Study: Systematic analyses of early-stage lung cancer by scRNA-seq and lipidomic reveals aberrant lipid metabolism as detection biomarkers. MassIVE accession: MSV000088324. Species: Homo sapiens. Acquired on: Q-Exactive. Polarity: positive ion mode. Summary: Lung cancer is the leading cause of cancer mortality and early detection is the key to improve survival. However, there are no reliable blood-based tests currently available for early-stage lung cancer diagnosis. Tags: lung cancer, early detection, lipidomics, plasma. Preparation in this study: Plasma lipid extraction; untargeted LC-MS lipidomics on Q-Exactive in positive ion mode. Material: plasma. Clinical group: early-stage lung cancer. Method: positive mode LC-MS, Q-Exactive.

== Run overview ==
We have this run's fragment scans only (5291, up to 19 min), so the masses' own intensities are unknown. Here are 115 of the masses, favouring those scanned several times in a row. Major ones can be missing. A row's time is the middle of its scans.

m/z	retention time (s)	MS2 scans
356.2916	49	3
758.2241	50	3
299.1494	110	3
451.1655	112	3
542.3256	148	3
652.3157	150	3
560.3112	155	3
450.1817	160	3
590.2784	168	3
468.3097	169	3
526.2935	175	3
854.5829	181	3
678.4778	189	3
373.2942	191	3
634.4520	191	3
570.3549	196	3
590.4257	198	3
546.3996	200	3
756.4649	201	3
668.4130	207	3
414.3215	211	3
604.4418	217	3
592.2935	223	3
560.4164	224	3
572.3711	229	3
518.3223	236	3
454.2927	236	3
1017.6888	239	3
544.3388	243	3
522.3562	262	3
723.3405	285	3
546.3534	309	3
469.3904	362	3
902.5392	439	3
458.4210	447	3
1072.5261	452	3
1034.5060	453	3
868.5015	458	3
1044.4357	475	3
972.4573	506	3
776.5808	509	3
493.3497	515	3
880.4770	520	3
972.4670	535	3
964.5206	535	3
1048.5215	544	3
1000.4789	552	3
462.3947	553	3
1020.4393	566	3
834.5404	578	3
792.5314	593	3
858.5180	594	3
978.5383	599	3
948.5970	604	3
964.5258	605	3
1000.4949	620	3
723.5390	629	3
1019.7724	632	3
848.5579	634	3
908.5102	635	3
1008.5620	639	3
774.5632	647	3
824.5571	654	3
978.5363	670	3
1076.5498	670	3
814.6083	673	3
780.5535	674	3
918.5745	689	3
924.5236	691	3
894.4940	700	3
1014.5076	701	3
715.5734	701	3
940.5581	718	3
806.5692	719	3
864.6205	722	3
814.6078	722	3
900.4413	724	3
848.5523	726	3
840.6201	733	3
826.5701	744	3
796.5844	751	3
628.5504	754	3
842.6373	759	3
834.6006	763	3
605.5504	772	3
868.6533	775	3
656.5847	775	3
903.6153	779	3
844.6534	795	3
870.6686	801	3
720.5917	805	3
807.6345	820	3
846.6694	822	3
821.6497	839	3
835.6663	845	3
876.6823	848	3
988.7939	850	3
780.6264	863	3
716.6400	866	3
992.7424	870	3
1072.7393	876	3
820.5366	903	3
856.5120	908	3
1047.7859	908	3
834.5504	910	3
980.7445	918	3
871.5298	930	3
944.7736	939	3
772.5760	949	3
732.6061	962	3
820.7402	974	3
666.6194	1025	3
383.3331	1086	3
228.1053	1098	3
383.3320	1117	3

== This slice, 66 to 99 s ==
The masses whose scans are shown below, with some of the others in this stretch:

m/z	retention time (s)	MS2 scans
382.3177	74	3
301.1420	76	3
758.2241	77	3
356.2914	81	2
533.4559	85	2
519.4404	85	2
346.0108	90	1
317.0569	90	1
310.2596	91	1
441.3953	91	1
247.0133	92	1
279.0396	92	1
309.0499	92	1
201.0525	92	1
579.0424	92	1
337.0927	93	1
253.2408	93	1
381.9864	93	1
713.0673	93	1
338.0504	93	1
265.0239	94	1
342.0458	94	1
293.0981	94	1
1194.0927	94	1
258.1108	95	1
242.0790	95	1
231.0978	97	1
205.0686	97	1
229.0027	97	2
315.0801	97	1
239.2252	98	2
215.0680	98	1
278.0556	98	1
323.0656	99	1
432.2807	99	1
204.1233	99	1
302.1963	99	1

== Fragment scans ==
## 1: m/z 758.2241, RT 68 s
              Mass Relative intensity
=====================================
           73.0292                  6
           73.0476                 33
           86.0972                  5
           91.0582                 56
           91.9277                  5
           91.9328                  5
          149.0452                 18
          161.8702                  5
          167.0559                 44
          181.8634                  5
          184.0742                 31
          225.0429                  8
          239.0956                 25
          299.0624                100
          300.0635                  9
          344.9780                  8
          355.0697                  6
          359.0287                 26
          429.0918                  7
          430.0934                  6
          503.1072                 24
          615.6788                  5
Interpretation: Reads as siloxane background ion.

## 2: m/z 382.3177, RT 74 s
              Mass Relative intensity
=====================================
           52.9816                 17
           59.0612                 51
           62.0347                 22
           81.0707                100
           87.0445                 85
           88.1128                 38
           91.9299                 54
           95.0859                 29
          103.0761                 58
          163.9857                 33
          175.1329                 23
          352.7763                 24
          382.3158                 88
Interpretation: Small ions: 95.0859 C7H11+, 88.1128 C5H14N+, 87.0445 C4H7O2+, 81.0707 C6H9+, 59.0612 C2H7N2+. Tentative formulas, best first: C20H40N5O2+ 0.29.

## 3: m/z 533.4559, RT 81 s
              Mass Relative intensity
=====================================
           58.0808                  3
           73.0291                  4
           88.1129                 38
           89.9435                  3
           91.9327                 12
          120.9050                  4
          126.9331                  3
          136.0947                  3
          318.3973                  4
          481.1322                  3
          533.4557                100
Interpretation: The ion is C32H62NaO4+. Another ion of the same compound would help confirm this.

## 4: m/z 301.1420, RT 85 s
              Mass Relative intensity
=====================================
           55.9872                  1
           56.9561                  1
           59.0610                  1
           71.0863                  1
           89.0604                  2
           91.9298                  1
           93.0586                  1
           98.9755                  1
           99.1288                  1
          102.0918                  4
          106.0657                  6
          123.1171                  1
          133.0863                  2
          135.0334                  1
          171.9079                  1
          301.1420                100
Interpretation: Small ions: 123.1171 C9H15+, 106.0657 C7H8N+, 89.0604 C4H9O2+, 71.0863 C5H11+, 59.0610 C2H7N2+. Possible markers: 89.0604 (polyethylene glycol unit).

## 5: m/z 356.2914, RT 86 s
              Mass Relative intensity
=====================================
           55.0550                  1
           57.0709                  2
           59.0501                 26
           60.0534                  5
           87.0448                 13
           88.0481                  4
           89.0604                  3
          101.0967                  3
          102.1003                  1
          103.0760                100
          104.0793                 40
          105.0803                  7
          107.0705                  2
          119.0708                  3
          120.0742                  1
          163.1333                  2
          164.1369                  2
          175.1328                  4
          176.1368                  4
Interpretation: C17H40NO6+; most likely C17H36O6 as [M+NH4]+. No structure assigned. What was isolated is the M+2 isotope of that ion.

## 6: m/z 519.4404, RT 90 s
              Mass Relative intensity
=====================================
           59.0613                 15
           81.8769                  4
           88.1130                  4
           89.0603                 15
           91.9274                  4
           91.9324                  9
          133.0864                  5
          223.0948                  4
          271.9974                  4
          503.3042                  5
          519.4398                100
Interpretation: Small ions: 89.0603 C4H9O2+, 88.1130 C5H14N+, 59.0613 C2H7N2+. Possible markers: 89.0603 (polyethylene glycol unit).

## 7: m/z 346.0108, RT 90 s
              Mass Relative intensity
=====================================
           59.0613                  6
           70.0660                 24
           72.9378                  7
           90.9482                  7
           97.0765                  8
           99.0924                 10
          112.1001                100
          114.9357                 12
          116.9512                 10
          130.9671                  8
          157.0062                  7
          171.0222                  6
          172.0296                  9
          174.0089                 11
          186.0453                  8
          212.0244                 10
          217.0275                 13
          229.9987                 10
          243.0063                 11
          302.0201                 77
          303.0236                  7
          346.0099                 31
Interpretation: Small ions: 99.0924 C5H11N2+, 97.0765 C5H9N2+, 70.0660 C4H8N+, 59.0613 C2H7N2+. Possible markers: 70.0660 (proline immonium).

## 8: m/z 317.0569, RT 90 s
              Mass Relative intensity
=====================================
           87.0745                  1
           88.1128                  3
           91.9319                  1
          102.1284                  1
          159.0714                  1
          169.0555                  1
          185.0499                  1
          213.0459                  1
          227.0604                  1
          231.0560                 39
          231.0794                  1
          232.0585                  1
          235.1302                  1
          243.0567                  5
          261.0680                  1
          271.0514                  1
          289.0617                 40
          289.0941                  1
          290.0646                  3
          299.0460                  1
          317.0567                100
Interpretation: Losses from the precursor: C2H2O3 to 243.0567. Small ions: 88.1128 C5H14N+. Tentative formulas, best first: C13H14N2NaO4S+ 0.10.

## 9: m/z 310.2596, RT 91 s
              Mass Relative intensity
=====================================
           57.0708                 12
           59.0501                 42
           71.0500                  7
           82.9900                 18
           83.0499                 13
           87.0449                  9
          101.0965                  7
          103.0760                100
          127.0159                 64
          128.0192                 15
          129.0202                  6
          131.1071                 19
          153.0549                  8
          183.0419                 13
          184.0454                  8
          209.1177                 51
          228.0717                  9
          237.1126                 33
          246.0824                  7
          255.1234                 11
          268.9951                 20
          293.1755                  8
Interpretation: The ion is C15H36NO5+. A better scan would help confirm this. Some main peaks are unassigned, so the spectrum may be mixed.

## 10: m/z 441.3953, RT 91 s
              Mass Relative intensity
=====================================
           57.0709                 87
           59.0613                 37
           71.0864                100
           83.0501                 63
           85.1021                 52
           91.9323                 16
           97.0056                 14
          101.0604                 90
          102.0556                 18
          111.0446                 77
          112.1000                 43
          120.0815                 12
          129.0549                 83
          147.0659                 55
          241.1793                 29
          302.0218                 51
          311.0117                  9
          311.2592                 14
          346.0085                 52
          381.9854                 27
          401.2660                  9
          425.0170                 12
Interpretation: Small ions: 120.0815 C8H10N+, 102.0556 C4H8NO2+, 85.1021 C6H13+, 83.0501 C5H7O+, 71.0864 C5H11+, 59.0613 C2H7N2+, 57.0709 C4H9+.

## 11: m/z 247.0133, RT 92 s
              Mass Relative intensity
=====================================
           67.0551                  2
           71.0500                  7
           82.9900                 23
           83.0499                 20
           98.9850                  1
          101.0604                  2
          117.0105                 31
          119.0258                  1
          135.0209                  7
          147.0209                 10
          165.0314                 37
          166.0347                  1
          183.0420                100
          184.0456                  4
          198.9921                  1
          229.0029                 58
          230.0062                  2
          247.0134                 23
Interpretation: C5H13O7P2+; most likely C5H12O7P2 as [M+H]+. No structure assigned.
Annotated peaks: m/z 71.0500 C4H7O+ loss of CH6O6P2; m/z 82.9900 H4O3P+ loss of C5H9O4P; m/z 83.0499 C5H7O+; m/z 135.0209 C4H8O3P+ loss of CH5O4P; m/z 147.0209 C5H8O3P+; m/z 165.0314 C5H10O4P+ loss of H3O3P; m/z 229.0029 C5H11O6P2+ loss of H2O; m/z 247.0134 C5H13O7P2+ precursor

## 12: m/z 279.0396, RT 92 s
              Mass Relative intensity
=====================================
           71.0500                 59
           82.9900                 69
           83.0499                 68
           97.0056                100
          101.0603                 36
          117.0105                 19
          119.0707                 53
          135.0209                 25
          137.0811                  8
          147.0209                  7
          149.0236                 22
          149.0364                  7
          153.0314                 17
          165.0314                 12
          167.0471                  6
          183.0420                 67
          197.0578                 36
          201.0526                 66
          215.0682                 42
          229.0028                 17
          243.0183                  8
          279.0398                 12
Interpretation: Tentative composition C8H17KO6P+. Another ion of the same compound would help confirm this.
Annotated peaks: m/z 71.0500 C4H7O+; m/z 83.0499 C5H7O+; m/z 101.0603 C5H9O2+ loss of C3H8KO4P; m/z 119.0707 C5H11O3+ loss of C3H6KO3P; m/z 229.0028 C7H11KO4P+; m/z 243.0183 C8H13KO4P+ loss of 2 H2O; m/z 279.0398 C8H17KO6P+ precursor

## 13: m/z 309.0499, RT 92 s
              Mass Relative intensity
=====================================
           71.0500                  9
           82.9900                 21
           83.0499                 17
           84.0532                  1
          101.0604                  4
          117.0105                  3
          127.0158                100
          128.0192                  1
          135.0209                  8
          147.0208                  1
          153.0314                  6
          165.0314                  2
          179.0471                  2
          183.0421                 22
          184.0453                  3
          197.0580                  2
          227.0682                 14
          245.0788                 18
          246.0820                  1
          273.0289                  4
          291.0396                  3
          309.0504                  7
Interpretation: Tentative composition C7H19O9P2+.
Possible structures for C7H18O9P2 [M+H]+ (probability): COP(=O)(OC)OCC(CO)(CO)COP(O)O (in silico) 14%; other 86%
Annotated peaks: m/z 71.0500 C4H7O+; m/z 82.9900 H4O3P+; m/z 83.0499 C5H7O+; m/z 127.0158 C2H8O4P+ loss of C5H11O5P; m/z 135.0209 C4H8O3P+; m/z 153.0314 C4H10O4P+ loss of C3H9O5P; m/z 183.0421 C5H12O5P+ loss of C2H7O4P; m/z 227.0682 C7H16O6P+ loss of H3O3P; m/z 309.0504 C7H19O9P2+ precursor

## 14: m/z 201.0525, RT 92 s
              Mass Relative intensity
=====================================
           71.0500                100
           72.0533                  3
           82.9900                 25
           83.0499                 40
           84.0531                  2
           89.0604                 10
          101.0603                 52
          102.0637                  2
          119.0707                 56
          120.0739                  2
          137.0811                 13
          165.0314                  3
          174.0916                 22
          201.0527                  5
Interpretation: [M+H]+ of C5H13O6P, probably OCC(CO)(CO)COP(O)O.
Possible structures for C5H13O6P [M+H]+ (probability): OCC(CO)(CO)COP(O)O 72%; other 28%
Annotated peaks: m/z 71.0500 C4H7O+; m/z 82.9900 H4O3P+ loss of C5H10O3; m/z 83.0499 C5H7O+; m/z 89.0604 C4H9O2+ loss of CH5O4P; m/z 101.0603 C5H9O2+; m/z 119.0707 C5H11O3+ from *CC(CO)(CO)CO; m/z 201.0527 C5H14O6P+ precursor

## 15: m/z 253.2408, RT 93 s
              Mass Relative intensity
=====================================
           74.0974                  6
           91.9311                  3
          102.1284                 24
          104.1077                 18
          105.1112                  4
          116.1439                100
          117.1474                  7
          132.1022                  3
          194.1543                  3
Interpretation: Small ions: 116.1439 C7H18N+, 102.1284 C6H16N+, 74.0974 C4H12N+.

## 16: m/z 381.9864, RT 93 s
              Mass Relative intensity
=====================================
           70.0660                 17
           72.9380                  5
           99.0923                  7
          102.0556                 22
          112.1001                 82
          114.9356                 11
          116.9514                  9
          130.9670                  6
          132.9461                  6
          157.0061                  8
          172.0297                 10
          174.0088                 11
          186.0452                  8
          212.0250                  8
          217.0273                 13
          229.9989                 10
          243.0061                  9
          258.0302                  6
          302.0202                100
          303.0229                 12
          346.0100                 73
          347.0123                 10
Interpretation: Likely iron adduct ion: FeC13H12NO9+.

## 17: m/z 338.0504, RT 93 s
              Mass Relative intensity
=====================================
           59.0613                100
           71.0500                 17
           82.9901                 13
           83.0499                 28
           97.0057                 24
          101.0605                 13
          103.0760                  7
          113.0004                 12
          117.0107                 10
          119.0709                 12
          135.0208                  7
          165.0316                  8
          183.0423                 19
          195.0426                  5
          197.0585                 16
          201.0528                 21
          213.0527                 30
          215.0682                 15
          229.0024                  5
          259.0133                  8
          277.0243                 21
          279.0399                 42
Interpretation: Reads as metal adduct ion.

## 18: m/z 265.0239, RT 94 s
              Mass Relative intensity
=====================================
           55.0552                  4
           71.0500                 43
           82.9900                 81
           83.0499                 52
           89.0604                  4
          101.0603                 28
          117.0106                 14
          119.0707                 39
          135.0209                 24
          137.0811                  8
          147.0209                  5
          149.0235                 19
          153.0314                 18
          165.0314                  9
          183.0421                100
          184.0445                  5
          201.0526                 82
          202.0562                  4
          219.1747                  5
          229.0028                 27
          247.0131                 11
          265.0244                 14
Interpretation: [M+H]+ of C5H14O8P2, probably OCC(CO)(COP(O)O)COP(O)O.
Possible structures for C5H14O8P2 [M+H]+ (probability): OCC(CO)(COP(O)O)COP(O)O 75%; other 25%
Annotated peaks: m/z 71.0500 C4H7O+; m/z 82.9900 H4O3P+ loss of C5H11O5P; m/z 83.0499 C5H7O+; m/z 89.0604 C4H9O2+ loss of CH6O6P2; m/z 101.0603 C5H9O2+; m/z 119.0707 C5H11O3+ loss of H4O5P2; m/z 135.0209 C4H8O3P+; m/z 137.0811 C5H13O4+ loss of H2O4P2; m/z 153.0314 C4H10O4P+ loss of CH5O4P; m/z 165.0314 C5H10O4P+; m/z 183.0421 C5H12O5P+ from *CC(CO)(CO)COP(O)O; m/z 229.0028 C5H11O6P2+ loss of 2 H2O; m/z 247.0131 C5H13O7P2+ loss of H2O; m/z 265.0244 C5H15O8P2+ precursor

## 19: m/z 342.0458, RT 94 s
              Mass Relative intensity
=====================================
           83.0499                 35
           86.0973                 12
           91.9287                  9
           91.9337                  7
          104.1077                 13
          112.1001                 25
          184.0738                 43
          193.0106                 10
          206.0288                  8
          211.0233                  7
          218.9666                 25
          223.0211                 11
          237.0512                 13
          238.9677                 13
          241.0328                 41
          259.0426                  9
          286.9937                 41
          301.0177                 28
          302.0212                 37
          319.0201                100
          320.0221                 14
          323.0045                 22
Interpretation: Small ions: 104.1077 C5H14NO+, 86.0973 C5H12N+.

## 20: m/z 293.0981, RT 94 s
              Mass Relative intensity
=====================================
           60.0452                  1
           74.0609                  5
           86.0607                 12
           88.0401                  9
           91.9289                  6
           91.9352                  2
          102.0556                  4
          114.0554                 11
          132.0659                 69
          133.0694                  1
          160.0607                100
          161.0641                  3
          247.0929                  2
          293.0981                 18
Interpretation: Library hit: EDTA; C10H16N2O8; [M+H]+; O=C(O)CN(CCN(CC(=O)O)CC(=O)O)CC(=O)O.
Annotated peaks: m/z 60.0452 C2H6NO+; m/z 74.0609 C3H8NO+; m/z 86.0607 C4H8NO+; m/z 88.0401 C3H6NO2+; m/z 102.0556 C4H8NO2+ loss of C6H9NO6; m/z 114.0554 C5H8NO2+ loss of C5H9NO6; m/z 132.0659 C5H10NO3+ loss of C5H7NO5; m/z 160.0607 C6H10NO4+ from *CCN(CC(=O)O)CC(=O)O; m/z 247.0929 C9H15N2O6+ loss of CH2O2; m/z 293.0981 C10H17N2O8+ precursor

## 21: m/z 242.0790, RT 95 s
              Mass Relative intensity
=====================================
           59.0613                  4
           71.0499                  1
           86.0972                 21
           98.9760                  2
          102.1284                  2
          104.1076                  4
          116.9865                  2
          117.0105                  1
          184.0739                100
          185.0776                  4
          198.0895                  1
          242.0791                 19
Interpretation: Tentative formulas, best first: C7H17NO6P+ 0.63; C12H13NNaO3+ 0.08. Under C7H17NO6P+: fragments: 104.1076 C5H14NO+, 86.0972 C5H12N+.

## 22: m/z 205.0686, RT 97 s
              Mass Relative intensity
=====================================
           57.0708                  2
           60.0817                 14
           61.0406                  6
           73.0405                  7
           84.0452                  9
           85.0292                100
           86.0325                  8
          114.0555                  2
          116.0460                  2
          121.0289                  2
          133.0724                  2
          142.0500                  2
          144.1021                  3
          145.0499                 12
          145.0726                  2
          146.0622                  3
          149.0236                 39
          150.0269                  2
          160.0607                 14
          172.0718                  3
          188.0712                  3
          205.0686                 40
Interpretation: Likely Mannitol, OCC(O)C(O)C(O)C(O)CO or a close isomer (C6H14O6, [M+Na]+). Likely class: Organooxygen compounds. A better scan would help confirm this.
Annotated peaks: m/z 85.0292 C4H5O2+; m/z 145.0499 C6H9O4+; m/z 205.0686 C6H14NaO6+ precursor

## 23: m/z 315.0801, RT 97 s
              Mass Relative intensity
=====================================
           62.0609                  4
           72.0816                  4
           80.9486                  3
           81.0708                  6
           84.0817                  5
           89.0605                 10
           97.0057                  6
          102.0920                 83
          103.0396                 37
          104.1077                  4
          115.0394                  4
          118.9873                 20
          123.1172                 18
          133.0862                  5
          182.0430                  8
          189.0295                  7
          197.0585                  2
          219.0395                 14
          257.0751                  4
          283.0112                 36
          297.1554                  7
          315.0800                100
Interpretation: Elutes with scan 20, and the two masses fit one molecule, C10H16N2O8, as [M+H]+ there and [M+Na]+ here. [M+Na]+ of C10H16N2O8, probably EDTA, O=C(O)CN(CCN(CC(=O)O)CC(=O)O)CC(=O)O. Likely class: Carboxylic acids and derivatives.
Possible structures for C10H16N2O8 [M+Na]+ (probability): EDTA, O=C(O)CN(CCN(CC(=O)O)CC(=O)O)CC(=O)O 82%; other 18%
Annotated peaks: m/z 62.0609 C2H8NO+; m/z 72.0816 C4H10N+; m/z 81.0708 C6H9+; m/z 84.0817 C5H10N+; m/z 89.0605 C4H9O2+; m/z 102.0920 C5H12NO+; m/z 103.0396 C4H7O3+; m/z 104.1077 C5H14NO+; m/z 115.0394 C5H7O3+; m/z 133.0862 C6H13O3+ loss of C4H3N2NaO5; m/z 182.0430 C6H9NNaO4+ loss of C4H7NO4; m/z 257.0751 C8H14N2NaO6+ loss of C2H2O2; m/z 315.0800 C10H16N2NaO8+ precursor

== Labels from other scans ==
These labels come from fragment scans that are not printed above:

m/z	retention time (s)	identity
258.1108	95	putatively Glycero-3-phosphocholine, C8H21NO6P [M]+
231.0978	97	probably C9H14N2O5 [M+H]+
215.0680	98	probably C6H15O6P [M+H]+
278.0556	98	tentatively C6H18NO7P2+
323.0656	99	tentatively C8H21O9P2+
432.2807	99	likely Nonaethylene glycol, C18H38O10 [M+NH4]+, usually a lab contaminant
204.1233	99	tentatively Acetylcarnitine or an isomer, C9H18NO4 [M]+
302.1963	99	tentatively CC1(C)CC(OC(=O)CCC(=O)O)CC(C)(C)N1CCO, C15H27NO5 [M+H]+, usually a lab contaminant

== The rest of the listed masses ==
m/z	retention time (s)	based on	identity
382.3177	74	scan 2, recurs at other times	not assigned (perhaps background, or a peak's tail)
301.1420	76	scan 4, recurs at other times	not assigned (perhaps background, or a peak's tail)
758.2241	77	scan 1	probably a siloxane background ion
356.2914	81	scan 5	perhaps an isotope peak of C17H40NO6+
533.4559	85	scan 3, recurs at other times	probably C32H62NaO4+ (perhaps background, or a peak's tail)
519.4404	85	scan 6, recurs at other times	not assigned (perhaps background, or a peak's tail)
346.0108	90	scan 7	not assigned
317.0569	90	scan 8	not assigned
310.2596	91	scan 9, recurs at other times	probably C15H36NO5+ (the spectrum may be mixed) (perhaps background, or a peak's tail)
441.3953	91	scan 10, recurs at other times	not assigned (perhaps background, or a peak's tail)
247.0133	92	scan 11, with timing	probably [M+H-H2O]+ of the molecule that gives 265.0239 (likely OCC(CO)(COP(O)O)COP(O)O)
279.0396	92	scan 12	tentatively C8H17KO6P+
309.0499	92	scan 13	tentatively C7H19O9P2+
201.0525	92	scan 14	likely OCC(CO)(CO)COP(O)O, C5H13O6P [M+H]+, usually a lab contaminant
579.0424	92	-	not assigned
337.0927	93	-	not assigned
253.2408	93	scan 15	not assigned
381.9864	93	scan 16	probably an iron adduct ion
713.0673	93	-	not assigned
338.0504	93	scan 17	probably a metal adduct ion
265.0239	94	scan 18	likely OCC(CO)(COP(O)O)COP(O)O, C5H14O8P2 [M+H]+
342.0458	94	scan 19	not assigned
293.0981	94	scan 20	putatively EDTA, C10H16N2O8 [M+H]+, usually a lab contaminant
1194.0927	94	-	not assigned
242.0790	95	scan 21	not assigned
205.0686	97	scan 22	likely Mannitol or an isomer, C6H14O6 [M+Na]+
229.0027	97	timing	probably [M+H-2H2O]+ of the molecule that gives 265.0239 (likely OCC(CO)(COP(O)O)COP(O)O)
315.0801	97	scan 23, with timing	probably [M+Na]+ of the molecule that gives 293.0981 (putatively EDTA), usually a lab contaminant
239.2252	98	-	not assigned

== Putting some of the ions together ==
- At 94 s, 3 masses probably come from one molecule, likely OCC(CO)(COP(O)O)COP(O)O (C5H14O8P2): 265.0239 [M+H]+, 247.0133 [M+H-H2O]+ and 229.0027 [M+H-2H2O]+.
- At 94 s, 2 masses probably come from one molecule, putatively EDTA (C10H16N2O8), usually a lab contaminant: 293.0981 [M+H]+ and 315.0801 [M+Na]+.